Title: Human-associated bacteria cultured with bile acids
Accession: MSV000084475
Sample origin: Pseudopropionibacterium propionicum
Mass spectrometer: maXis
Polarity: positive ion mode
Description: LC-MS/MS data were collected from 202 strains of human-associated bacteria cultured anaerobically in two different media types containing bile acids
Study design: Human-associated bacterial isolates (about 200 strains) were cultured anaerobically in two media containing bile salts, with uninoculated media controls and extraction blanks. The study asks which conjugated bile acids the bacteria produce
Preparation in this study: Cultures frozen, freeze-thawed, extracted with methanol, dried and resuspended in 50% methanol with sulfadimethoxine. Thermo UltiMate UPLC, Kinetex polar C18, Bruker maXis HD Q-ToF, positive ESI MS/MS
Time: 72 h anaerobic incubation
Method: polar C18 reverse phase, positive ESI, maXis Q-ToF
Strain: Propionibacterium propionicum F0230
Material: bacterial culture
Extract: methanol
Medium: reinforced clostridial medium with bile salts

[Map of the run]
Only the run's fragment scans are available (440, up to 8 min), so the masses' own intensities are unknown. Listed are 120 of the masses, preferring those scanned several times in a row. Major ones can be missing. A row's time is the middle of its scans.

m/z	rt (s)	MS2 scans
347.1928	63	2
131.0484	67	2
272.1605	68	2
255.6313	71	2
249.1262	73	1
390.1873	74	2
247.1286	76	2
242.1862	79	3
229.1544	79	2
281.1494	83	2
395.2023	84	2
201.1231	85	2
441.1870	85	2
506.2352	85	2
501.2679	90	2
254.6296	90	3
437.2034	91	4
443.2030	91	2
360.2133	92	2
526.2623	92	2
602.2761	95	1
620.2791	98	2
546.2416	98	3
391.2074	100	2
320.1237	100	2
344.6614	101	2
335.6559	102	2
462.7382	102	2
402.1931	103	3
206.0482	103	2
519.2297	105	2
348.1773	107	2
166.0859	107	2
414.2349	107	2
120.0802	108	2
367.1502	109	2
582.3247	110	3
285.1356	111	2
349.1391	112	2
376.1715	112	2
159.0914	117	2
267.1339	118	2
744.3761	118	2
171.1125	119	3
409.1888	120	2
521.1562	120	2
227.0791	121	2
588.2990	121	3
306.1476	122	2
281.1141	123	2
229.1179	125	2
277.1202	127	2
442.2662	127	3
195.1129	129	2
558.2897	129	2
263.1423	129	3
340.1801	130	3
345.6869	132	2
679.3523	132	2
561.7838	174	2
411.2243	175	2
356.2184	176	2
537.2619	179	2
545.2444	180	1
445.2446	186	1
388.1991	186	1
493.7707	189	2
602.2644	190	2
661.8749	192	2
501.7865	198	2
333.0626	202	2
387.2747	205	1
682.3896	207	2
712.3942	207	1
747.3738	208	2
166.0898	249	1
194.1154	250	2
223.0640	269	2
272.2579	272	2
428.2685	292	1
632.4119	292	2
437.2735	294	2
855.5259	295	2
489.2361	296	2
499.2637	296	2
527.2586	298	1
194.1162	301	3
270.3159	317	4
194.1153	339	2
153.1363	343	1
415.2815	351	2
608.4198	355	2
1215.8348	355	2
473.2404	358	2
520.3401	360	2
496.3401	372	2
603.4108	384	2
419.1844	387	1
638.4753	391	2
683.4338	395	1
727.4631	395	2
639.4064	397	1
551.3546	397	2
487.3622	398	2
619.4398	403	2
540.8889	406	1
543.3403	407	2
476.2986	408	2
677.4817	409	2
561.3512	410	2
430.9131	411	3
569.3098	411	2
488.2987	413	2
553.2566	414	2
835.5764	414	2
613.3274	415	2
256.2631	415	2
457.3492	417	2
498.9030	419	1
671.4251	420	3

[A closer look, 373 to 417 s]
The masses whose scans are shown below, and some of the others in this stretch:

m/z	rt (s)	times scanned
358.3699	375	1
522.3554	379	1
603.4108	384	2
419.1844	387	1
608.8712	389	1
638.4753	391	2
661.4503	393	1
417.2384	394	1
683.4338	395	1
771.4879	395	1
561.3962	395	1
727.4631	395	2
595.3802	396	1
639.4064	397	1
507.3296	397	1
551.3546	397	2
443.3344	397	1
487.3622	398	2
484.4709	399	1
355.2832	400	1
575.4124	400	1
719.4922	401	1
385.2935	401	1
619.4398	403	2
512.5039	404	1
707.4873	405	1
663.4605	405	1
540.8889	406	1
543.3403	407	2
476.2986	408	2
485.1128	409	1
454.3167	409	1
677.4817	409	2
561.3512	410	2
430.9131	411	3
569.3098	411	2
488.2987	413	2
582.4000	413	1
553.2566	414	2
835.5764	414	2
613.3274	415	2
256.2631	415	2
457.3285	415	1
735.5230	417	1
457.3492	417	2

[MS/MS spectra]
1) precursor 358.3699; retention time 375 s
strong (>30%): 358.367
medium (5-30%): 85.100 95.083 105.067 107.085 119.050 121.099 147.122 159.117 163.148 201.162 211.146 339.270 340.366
Best ion formula, uncertain: C22H48NO2+. This scan alone may not settle the call.

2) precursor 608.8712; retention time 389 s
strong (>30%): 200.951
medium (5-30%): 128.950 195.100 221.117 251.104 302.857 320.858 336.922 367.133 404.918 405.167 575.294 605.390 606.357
Reads as inorganic or metal-containing ion. This scan alone may not settle the call. Confidence 0.55.

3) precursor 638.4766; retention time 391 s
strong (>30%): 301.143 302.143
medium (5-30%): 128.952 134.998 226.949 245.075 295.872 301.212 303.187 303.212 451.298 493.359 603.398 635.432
Best ion formula, uncertain: C33H69NO8P+. This scan alone may not settle the call.

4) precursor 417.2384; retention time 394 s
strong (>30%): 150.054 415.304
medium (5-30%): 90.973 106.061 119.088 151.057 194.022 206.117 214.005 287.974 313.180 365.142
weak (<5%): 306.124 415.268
Best ion formula, uncertain: C23H33N2O5+. This scan alone may not settle the call. Confidence 0.78.
Peaks:
- 150.054 C8H8NO2+
- 206.117 C12H16NO2+
- 313.180 C20H25O3+ (loss of C3H8N2O2)

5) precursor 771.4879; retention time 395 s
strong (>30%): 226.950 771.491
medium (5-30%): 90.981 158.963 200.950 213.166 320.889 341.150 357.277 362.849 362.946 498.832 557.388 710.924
Best ion formula, uncertain: C40H72N2O10P+. This scan alone may not settle the call.

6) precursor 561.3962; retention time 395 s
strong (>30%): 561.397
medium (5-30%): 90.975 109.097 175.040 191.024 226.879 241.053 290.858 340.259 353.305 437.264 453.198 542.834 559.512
Best ion formula, uncertain: C28H58NaO9+. This scan alone may not settle the call.

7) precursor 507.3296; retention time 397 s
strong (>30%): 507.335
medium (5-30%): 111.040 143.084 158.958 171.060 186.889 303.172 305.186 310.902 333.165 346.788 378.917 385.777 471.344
Best ion formula, uncertain: C29H47O7+. This scan alone may not settle the call.

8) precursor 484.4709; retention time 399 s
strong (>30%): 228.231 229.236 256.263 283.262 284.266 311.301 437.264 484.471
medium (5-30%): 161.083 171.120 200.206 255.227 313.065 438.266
The ion is C30H62NO3+. This scan alone may not settle the call. Much of the strong signal is not assigned to this ion.

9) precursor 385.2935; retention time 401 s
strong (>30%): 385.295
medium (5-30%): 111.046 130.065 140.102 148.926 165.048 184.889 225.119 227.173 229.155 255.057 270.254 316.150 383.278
Reads as siloxane background ion. This scan alone may not settle the call. Confidence 0.89.

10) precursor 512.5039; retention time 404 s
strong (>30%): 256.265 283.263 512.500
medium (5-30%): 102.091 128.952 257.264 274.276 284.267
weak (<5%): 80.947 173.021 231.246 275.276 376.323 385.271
The ion is C32H66NO3+. This scan alone may not settle the call. Confidence 0.93.
Peaks:
- 102.091 C5H12NO+
- 256.265 C16H34NO+
- 274.276 C16H36NO2+
- 283.263 C18H35O2+
- 512.500 C32H66NO3+ precursor

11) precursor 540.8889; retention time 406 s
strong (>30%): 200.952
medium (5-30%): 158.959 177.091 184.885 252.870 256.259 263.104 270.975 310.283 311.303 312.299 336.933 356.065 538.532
Reads as inorganic or metal-containing ion. This scan alone may not settle the call. Confidence 0.76.

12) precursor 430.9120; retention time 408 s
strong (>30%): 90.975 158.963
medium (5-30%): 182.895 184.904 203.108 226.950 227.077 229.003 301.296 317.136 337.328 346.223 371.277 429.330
Reads as salt cluster ion. Confidence 0.80.

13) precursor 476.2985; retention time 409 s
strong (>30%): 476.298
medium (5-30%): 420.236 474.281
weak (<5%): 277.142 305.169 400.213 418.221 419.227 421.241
Best ion formula, uncertain: C25H43NNaO6+. This scan alone may not settle the call.

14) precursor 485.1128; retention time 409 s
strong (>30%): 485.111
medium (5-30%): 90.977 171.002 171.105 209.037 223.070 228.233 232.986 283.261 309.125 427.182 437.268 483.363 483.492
Best ion formula, uncertain: C23H21F3N2NaO3S+. Another ion of the same compound would help confirm this.

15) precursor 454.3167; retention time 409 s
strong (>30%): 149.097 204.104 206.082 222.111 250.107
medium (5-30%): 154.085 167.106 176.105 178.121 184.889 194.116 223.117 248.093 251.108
Best ion formula, uncertain: C25H44NO6+. Another ion of the same compound would help confirm this.

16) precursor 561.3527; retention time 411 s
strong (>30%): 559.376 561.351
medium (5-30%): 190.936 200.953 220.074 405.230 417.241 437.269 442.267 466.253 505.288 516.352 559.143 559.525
Best ion formula, uncertain: C29H50N2NaO7+. This scan alone may not settle the call.

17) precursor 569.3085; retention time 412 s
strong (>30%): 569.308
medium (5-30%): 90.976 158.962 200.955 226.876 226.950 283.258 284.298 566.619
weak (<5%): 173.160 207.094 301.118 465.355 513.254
Best ion formula, uncertain: C31H46NaO8+. This scan alone may not settle the call.

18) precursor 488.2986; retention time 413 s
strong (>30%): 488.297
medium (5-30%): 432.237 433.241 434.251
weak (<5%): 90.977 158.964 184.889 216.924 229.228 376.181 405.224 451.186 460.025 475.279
Best ion formula, uncertain: C26H43NNaO6+. Confidence 0.61.
Peaks:
- 405.224 C21H34NaO6+ (loss of C5H9N)
- 432.237 C22H35NNaO6+ (loss of C4H8)
- 488.297 C26H43NNaO6+ precursor

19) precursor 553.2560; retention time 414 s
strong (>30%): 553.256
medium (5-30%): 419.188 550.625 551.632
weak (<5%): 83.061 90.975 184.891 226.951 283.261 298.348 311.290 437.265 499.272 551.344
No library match. No confident formula. By mass alone: 83.061 C4H7N2+.

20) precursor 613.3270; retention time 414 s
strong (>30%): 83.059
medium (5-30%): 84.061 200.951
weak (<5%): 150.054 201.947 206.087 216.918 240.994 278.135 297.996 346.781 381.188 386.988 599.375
Best ion formula, uncertain: C34H37N12+. This scan alone may not settle the call. Confidence 0.76.
Peaks:
- 83.059 C4H7N2+

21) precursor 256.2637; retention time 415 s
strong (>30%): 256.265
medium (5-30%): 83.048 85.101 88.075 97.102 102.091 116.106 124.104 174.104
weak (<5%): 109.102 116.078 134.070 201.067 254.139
The ion is C16H34NO+.

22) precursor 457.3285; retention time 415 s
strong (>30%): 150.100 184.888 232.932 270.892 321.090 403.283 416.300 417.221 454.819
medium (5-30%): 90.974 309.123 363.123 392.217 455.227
Best ion formula, uncertain: C27H46NaO4+. Another ion of the same compound would help confirm this.

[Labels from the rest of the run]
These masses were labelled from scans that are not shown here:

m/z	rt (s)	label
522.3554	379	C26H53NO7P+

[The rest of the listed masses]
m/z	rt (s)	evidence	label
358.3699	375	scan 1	tentatively C22H48NO2+
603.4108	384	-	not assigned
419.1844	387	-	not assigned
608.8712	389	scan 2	probably an inorganic or metal-containing ion
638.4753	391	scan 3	tentatively C33H69NO8P+
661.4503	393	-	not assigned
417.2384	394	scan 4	tentatively C23H33N2O5+
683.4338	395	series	probably a PEG-type polymer or detergent, in a series 44.026 Da apart in neutral mass
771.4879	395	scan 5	tentatively C40H72N2O10P+
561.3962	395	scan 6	tentatively C28H58NaO9+
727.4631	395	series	probably a PEG-type polymer or detergent, in a series 44.026 Da apart in neutral mass
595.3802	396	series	probably a PEG-type polymer or detergent, in a series 44.026 Da apart in neutral mass
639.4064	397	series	probably a PEG-type polymer or detergent, in a series 44.026 Da apart in neutral mass
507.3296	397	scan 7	tentatively C29H47O7+, in a PEG-type series, so probably a contaminant
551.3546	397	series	probably a PEG-type polymer or detergent, in a series 44.026 Da apart in neutral mass
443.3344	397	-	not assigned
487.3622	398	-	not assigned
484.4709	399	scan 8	probably C30H62NO3+ (the spectrum may be mixed)
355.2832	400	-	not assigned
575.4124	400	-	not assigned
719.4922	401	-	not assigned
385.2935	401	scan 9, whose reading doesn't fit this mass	not assigned
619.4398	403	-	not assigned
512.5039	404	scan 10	probably C32H66NO3+
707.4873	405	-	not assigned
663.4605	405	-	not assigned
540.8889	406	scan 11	probably an inorganic or metal-containing ion
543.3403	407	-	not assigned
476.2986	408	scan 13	tentatively C25H43NNaO6+
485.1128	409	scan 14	tentatively C23H21F3N2NaO3S+
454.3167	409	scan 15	tentatively C25H44NO6+
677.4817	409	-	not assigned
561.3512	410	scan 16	tentatively C29H50N2NaO7+
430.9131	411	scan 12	probably a salt cluster ion
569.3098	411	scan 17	tentatively C31H46NaO8+
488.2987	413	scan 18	tentatively C26H43NNaO6+
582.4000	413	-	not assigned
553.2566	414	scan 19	not assigned
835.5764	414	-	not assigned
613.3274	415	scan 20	tentatively C34H37N12+
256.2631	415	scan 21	probably C16H34NO+
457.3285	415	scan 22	tentatively C27H46NaO4+
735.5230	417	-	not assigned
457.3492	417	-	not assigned